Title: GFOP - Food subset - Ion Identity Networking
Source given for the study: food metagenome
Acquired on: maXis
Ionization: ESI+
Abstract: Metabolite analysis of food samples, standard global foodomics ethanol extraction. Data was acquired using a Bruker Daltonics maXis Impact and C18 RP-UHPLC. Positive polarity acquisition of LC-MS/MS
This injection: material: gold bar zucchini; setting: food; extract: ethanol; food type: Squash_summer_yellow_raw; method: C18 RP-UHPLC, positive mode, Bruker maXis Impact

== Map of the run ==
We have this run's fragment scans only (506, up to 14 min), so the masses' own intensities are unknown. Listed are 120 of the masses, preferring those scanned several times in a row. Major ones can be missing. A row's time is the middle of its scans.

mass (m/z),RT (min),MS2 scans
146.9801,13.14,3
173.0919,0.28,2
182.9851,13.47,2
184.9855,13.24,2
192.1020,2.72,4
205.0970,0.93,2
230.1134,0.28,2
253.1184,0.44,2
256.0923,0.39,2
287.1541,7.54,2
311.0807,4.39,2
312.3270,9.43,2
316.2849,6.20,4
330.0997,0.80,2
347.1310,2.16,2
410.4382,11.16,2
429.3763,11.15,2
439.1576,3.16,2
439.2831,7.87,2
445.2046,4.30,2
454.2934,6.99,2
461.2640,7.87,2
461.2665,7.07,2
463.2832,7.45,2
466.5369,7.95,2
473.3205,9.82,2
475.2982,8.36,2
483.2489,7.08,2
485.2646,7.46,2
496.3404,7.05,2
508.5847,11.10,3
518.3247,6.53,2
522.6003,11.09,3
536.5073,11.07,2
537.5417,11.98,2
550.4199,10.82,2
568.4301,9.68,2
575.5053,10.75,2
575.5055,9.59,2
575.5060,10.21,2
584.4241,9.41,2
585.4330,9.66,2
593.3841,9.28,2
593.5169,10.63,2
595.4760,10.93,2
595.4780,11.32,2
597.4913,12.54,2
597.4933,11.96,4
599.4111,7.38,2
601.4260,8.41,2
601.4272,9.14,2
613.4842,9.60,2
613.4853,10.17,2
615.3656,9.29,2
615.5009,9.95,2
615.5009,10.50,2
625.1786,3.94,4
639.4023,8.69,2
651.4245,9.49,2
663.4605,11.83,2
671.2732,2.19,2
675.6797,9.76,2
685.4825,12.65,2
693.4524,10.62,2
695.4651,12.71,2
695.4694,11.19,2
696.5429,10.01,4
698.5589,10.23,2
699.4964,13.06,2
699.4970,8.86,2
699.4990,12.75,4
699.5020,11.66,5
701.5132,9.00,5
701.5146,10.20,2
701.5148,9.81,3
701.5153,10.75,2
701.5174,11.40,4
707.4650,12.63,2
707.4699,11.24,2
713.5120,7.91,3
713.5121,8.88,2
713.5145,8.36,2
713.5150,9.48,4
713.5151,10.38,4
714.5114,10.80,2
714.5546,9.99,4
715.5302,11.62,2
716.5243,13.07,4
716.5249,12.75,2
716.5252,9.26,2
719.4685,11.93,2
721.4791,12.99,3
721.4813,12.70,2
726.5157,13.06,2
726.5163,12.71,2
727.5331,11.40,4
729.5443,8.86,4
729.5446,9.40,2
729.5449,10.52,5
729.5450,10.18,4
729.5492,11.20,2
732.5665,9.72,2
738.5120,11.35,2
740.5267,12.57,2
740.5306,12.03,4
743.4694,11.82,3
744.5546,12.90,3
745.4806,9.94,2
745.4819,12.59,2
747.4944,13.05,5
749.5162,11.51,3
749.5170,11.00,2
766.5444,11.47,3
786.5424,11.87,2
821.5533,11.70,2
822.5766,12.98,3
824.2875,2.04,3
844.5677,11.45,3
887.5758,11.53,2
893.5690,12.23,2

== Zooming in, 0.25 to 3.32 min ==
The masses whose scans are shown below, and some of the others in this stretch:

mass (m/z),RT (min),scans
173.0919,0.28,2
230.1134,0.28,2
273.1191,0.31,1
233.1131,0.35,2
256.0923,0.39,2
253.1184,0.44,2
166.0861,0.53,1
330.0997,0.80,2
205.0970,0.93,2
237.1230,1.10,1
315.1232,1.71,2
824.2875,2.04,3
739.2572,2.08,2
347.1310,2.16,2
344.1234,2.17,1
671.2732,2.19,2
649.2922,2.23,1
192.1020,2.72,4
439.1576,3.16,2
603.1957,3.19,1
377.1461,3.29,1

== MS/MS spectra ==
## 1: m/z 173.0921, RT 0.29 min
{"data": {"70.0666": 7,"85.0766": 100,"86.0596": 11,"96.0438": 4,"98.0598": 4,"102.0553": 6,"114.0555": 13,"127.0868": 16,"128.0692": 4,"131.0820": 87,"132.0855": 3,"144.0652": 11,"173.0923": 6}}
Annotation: Ion C7H13N2O3+, likely [M+H]+ of C7H12N2O3; structure open. Estimated probability 0.85.
Chance of each structure for C7H12N2O3 [M+H]+:
0.12 CC(=O)NC1(C(=O)O)CCNC1 (in silico)
0.88 other
Fragment ions:
85.0766: C4H9N2+ (C3H4O3 lost)
86.0596: C4H8NO+ (C3H5NO2 lost)
96.0438: C5H6NO+ (C2H7NO2 lost)
98.0598: C5H8NO+ (C2H5NO2 lost)
102.0553: C4H8NO2+ (C3H5NO lost)
114.0555: C5H8NO2+ (C2H5NO lost)
127.0868: C6H11N2O+ (CH2O2 lost)
131.0820: C5H11N2O2+ (C2H2O lost)
144.0652: C6H10NO3+ (CH3N lost)
173.0923: C7H13N2O3+ (precursor)

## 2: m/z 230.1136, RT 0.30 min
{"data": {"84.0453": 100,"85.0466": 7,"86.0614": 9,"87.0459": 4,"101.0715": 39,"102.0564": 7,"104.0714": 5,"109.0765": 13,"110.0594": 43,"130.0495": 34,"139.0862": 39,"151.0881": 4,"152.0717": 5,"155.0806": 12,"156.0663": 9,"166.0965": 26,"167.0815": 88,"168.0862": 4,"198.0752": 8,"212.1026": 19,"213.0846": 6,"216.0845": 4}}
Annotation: Ion C9H16N3O4+, likely [M+H]+ of C9H15N3O4; structure open. Estimated probability 0.71. Class: Carboxylic acids and derivatives.
Fragment ions:
84.0453: C4H6NO+
101.0715: C4H9N2O+
104.0714: C4H10NO2+
109.0765: C6H9N2+
110.0594: C6H8NO+
130.0495: C5H8NO3+
139.0862: C7H11N2O+ (C2H5NO3 lost)
152.0717: C8H10NO2+ (CH6N2O2 lost)
156.0663: C7H10NO3+ (C2H6N2O lost)
167.0815: C8H11N2O2+ (CH5NO2 lost)
212.1026: C9H14N3O3+ (H2O lost)

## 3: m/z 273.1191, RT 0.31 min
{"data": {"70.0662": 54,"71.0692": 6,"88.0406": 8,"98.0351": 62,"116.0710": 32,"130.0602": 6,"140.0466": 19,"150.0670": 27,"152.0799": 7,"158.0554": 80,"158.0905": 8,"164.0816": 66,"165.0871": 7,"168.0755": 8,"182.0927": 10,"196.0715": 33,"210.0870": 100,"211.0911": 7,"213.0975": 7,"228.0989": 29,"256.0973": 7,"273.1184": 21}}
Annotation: Ion C10H17N4O5+, likely [M+H]+ of C10H16N4O5; structure open. Estimated probability 0.99. Class: Carboxylic acids and derivatives.
Chance of each structure:
0.20 NC(CCCN=C1NC(=O)C(CC(=O)O)N1)C(=O)O as [M+H]+ (in silico)
0.11 Argininosuccinic acid, N=C(NCCCC(N)C(=O)O)NC(CC(=O)O)C(=O)O as [M+H-H2O]+
0.69 other
Fragment ions:
70.0662: C4H8N+
98.0351: C3H4N3O+
116.0710: C5H10NO2+
140.0466: C5H6N3O2+
150.0670: C7H8N3O+
158.0554: C5H8N3O3+
164.0816: C8H10N3O+
182.0927: C8H12N3O2+ (C2H5NO3 lost)
196.0715: C8H10N3O3+ (C2H7NO2 lost)
210.0870: C9H12N3O3+ (CH5NO2 lost)
213.0975: C8H13N4O3+ (C2H4O2 lost)
228.0989: C9H14N3O4+ (CH3NO lost)
273.1184: C10H17N4O5+ (precursor)

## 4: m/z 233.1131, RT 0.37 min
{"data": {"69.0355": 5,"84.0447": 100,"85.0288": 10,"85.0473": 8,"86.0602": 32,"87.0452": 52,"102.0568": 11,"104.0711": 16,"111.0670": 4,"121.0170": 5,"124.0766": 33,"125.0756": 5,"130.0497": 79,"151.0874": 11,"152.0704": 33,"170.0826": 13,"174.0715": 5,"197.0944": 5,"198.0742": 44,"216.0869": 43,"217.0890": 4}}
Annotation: Tentatively gamma-Glutamyl-GABA, NC(CCC(=O)NCCCC(=O)O)C(=O)O (C9H16N2O5, [M+H]+). Estimated probability 0.52. Class: Carboxylic acids and derivatives.
Chance of each structure for C9H16N2O5 [M+H]+:
0.52 gamma-Glutamyl-GABA, NC(CCC(=O)NCCCC(=O)O)C(=O)O
0.48 other
Fragment ions:
84.0447: C4H6NO+
85.0288: C4H5O2+
86.0602: C4H8NO+
87.0452: C4H7O2+
104.0711: C4H10NO2+
124.0766: C7H10NO+
130.0497: C5H8NO3+
151.0874: C8H11N2O+
152.0704: C8H10NO2+
170.0826: C8H12NO3+ (CH5NO2 lost)
216.0869: C9H14NO5+ (NH3 lost)

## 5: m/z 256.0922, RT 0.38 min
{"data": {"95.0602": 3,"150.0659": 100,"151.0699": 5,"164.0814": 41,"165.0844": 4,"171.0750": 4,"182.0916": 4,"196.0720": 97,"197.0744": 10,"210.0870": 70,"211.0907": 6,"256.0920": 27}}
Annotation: Elutes with scan 3, and together they fit one molecule, C10H16N4O5, as [M+H]+ there and [M+H-NH3]+ here. So this ion is probably C10H14N3O5+.
Fragment ions:
150.0659: C7H8N3O+
164.0814: C8H10N3O+ (C2H4O4 lost)
196.0720: C8H10N3O3+ (C2H4O2 lost)
210.0870: C9H12N3O3+ (CH2O2 lost)
256.0920: C10H14N3O5+ (precursor)

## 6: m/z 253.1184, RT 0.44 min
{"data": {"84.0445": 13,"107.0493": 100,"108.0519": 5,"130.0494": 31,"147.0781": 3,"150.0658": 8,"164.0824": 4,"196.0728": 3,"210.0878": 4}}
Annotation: [M+H]+ of C12H16N2O4; a weak lead is NC(CCC(=O)NCc1ccccc1O)C(=O)O or something close to it. Estimated probability 0.51. Class: Carboxylic acids and derivatives.
Fragment ions:
84.0445: C4H6NO+
107.0493: C7H7O+
130.0494: C5H8NO3+

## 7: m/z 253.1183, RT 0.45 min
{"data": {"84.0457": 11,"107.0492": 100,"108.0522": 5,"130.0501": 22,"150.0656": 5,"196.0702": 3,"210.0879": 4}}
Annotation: [M+H]+ of C12H16N2O4; a weak lead is NC(CCC(=O)NCc1ccccc1O)C(=O)O or something close to it. Estimated probability 0.51. Class: Carboxylic acids and derivatives.
Fragment ions:
107.0492: C7H7O+
130.0501: C5H8NO3+

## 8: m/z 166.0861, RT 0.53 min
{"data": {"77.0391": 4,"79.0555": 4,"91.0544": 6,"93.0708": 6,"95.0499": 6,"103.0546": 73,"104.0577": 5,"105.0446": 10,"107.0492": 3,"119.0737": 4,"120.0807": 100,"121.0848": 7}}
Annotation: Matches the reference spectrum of Phenylalanine. Formula C9H11NO2, ion [M+H]+, structure NC(Cc1ccccc1)C(=O)O.
Fragment ions:
91.0544: C7H7+ benzyl/tropylium
93.0708: C7H9+ (piece *Cc1ccccc1)
95.0499: C6H7O+ (C3H5NO lost)
103.0546: C8H7+ (CH5NO2 lost)
120.0807: C8H10N+ phenylalanine immonium

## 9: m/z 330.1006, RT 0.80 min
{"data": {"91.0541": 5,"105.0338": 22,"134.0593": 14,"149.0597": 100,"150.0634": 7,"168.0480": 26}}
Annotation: Mass differences fit C6H10O5 to 168.0480. Candidate ion formulas, none certain: C14H20NO6S+, score 0.56. If right, neutral C14H19NO6S, [M+H]+. If C14H20NO6S+: assigned ions: 168.0480 C8H10NOS+, 149.0597 C9H9O2+, 134.0593 C8H8NO+, 105.0338 C7H5O+, 91.0541 C7H7+.

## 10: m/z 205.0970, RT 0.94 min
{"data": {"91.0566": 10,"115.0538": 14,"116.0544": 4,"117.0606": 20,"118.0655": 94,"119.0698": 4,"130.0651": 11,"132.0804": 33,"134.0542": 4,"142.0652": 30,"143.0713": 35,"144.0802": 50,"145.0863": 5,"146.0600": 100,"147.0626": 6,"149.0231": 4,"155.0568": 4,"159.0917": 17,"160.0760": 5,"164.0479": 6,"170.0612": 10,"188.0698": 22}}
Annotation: C11H12N2O2, seen as [M+H]+. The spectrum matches Tryptophan, NC(Cc1c[nH]c2ccccc12)C(=O)O (MSI level 2). Compound class: Organoheterocyclic compounds > Indoles and derivatives.
Fragment ions:
115.0538: C9H7+ (C2H6N2O2 lost)
118.0655: C8H8N+ (piece *c1c[nH]c2ccccc12)
130.0651: C9H8N+ indolylmethyl (quinolinium)
132.0804: C9H10N+ (piece *Cc1c[nH]c2ccccc12)
142.0652: C10H8N+ (CH5NO2 lost)
144.0802: C10H10N+ (CH3NO2 lost)
146.0600: C9H8NO+ (C2H5NO lost)
159.0917: C10H11N2+ tryptophan immonium
170.0612: C11H8NO+ (H2O + NH3 lost)
188.0698: C11H10NO2+ (NH3 lost)

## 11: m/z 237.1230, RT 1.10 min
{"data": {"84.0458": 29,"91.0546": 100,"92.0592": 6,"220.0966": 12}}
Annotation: Ion C12H17N2O3+, likely [M+H]+ of C12H16N2O3; structure open. Estimated probability 0.98. Class: Carboxylic acids and derivatives.
Chance of each structure for C12H16N2O3 [M+H]+:
0.22 2-amino-5-(benzylamino)-5-oxopentanoic acid, NC(CCC(=O)NCc1ccccc1)C(=O)O (in silico)
0.78 other
Fragment ions:
91.0546: C7H7+
220.0966: C12H14NO3+ (NH3 lost)

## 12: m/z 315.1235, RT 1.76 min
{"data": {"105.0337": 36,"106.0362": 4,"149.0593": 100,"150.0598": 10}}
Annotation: [M+H]+ of C18H18O5; probably Diethylene glycol dibenzoate, O=C(OCCOCCOC(=O)c1ccccc1)c1ccccc1 or a near isomer. Estimated probability 0.89.
Chance of each structure for C18H18O5 [M+H]+:
0.42 Diethylene glycol dibenzoate, O=C(OCCOCCOC(=O)c1ccccc1)c1ccccc1
0.58 other
Fragment ions:
105.0337: C7H5O+
149.0593: C9H9O2+

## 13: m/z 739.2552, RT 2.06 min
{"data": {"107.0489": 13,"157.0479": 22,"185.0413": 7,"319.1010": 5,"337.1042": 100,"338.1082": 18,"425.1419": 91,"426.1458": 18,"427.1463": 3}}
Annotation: Candidate ion formulas, none certain: C36H44NaO15+, score 0.22.

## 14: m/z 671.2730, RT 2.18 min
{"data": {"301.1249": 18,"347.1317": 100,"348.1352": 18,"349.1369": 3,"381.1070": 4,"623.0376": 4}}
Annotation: Ion C26H48NaO18+, likely [2M+Na]+ of C13H24O9; structure open. Another ion of the same compound would help confirm this. Estimated probability 0.92.
Fragment ions:
301.1249: C12H22NaO7+
347.1317: C13H24NaO9+

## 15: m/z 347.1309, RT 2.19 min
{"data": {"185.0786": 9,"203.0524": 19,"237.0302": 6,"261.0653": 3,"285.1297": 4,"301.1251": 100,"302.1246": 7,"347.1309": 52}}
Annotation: Comes out with scan 14, and the two masses fit one molecule, C13H24O9, as [2M+Na]+ there and [M+Na]+ here. So this ion is probably C13H24NaO9+.
Chance of each structure for C13H24O9 [M+Na]+:
0.11 O=C(O)C(O)CCCCCOC1OC(CO)C(O)C(O)C1O (in silico)
0.89 other
Fragment ions:
185.0786: C7H14NaO4+
203.0524: C6H12NaO6+
285.1297: C12H22NaO6+ (CH2O3 lost)
301.1251: C12H22NaO7+ (CH2O2 lost)
347.1309: C13H24NaO9+ (precursor)

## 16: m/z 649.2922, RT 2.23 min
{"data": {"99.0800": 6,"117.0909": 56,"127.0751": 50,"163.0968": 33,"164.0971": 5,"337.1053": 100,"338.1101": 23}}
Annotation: Elutes with scan 14, and together they fit one molecule, C13H24O9, as [2M+Na]+ there and [2M+H]+ here. So this ion is probably C26H49O18+.
Fragment ions:
99.0800: C6H11O+
117.0909: C6H13O2+
127.0751: C7H11O2+
163.0968: C7H15O4+

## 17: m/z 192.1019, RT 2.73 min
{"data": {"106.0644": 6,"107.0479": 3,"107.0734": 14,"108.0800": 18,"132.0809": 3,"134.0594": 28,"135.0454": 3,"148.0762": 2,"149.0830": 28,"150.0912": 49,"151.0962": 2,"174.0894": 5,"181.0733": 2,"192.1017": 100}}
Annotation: The ion is C11H14NO2+. Estimated probability 1.00.
Fragment ions:
106.0644: C7H8N+ (C4H6O2 lost)
107.0734: C7H9N+•
108.0800: C7H10N+ (C4H4O2 lost)
132.0809: C9H10N+ (C2H4O2 lost)
134.0594: C8H8NO+ (C3H6O lost)
149.0830: C9H11NO+•
150.0912: C9H12NO+ (C2H2O lost)
192.1017: C11H14NO2+ (precursor)

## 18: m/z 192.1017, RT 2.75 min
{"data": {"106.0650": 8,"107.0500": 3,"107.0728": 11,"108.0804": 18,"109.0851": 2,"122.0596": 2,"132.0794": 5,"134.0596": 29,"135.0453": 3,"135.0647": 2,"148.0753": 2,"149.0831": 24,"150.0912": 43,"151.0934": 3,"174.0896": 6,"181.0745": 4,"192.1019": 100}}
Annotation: The ion is C11H14NO2+. Estimated probability 1.00. Class: Pyridines and derivatives.
Fragment ions:
106.0650: C7H8N+ (C4H6O2 lost)
107.0500: C7H7O+ (C4H7NO lost)
107.0728: C7H9N+•
108.0804: C7H10N+ (C4H4O2 lost)
134.0596: C8H8NO+ (C3H6O lost)
135.0453: C8H7O2+ (C3H7N lost)
148.0753: C9H10NO+ (C2H4O lost)
149.0831: C9H11NO+•
150.0912: C9H12NO+ (C2H2O lost)
192.1019: C11H14NO2+ (precursor)

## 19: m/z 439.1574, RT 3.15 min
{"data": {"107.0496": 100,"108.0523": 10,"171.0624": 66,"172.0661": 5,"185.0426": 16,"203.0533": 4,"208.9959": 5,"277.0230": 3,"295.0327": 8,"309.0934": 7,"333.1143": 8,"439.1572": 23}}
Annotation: Ion C19H28NaO10+, likely [M+Na]+ of C19H28O10; structure open. Estimated probability 0.97. Class: Organooxygen compounds.
Fragment ions:
107.0496: C7H7O+
171.0624: C6H12NaO4+
185.0426: C6H10NaO5+
203.0533: C6H12NaO6+
309.0934: C13H18NaO7+
333.1143: C12H22NaO9+
439.1572: C19H28NaO10+ (precursor)

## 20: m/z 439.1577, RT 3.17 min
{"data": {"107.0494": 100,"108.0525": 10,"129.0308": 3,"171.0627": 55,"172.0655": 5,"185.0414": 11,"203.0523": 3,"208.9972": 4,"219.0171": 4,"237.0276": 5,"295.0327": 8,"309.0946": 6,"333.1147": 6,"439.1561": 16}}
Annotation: Ion C19H28NaO10+, likely [M+Na]+ of C19H28O10; structure open. Estimated probability 0.98. Class: Organooxygen compounds.
Fragment ions:
107.0494: C7H7O+
171.0627: C6H12NaO4+
185.0414: C6H10NaO5+
309.0946: C13H18NaO7+
333.1147: C12H22NaO9+
439.1561: C19H28NaO10+ (precursor)

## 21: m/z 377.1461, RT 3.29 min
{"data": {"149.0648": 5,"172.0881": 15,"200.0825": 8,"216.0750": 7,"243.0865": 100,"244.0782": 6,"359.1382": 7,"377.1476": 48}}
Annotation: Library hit: Riboflavin; C17H20N4O6; [M+H]+; Cc1cc2nc3c(O)nc(=O)nc-3n(CC(O)C(O)C(O)CO)c2cc1C. Compound class: Pteridines and derivatives.
Fragment ions:
172.0881: C10H10N3+
200.0825: C11H10N3O+
377.1476: C17H21N4O6+ (precursor)

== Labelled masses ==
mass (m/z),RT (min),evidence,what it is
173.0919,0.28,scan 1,probably C7H12N2O3 [M+H]+
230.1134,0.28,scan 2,probably C9H15N3O4 [M+H]+
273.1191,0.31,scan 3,probably C10H16N4O5 [M+H]+
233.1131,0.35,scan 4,"tentatively gamma-Glutamyl-GABA, C9H16N2O5 [M+H]+"
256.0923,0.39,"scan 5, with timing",probably [M+H-NH3]+ of the molecule that gives 273.1191 (C10H16N4O5)
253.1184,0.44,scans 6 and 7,"tentatively NC(CCC(=O)NCc1ccccc1O)C(=O)O or an isomer, C12H16N2O4 [M+H]+"
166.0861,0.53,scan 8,"putatively Phenylalanine, C9H11NO2 [M+H]+"
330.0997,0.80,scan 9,unassigned
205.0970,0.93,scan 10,"putatively Tryptophan, C11H12N2O2 [M+H]+"
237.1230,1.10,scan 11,probably C12H16N2O3 [M+H]+
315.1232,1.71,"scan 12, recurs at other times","likely Diethylene glycol dibenzoate or an isomer, C18H18O5 [M+H]+, usually a lab contaminant (perhaps background, or a peak's tail)"
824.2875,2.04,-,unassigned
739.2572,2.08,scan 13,unassigned
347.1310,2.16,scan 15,probably C13H24O9 [M+Na]+
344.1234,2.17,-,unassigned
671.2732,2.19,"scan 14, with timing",probably [2M+Na]+ of the molecule that gives 347.1310 (C13H24O9)
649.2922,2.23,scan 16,probably C13H24O9 [2M+H]+
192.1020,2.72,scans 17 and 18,C11H14NO2+
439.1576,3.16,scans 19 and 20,probably C19H28O10 [M+Na]+
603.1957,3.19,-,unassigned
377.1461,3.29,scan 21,"putatively Riboflavin, C17H20N4O6 [M+H]+"

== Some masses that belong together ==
- At 0.31 min, 2 masses probably come from one molecule, C10H16N4O5: 273.1191 [M+H]+ and 256.0923 [M+H-NH3]+.
- At 2.16 min, 2 masses probably come from one molecule, C13H24O9: 347.1310 [M+Na]+ and 671.2732 [2M+Na]+.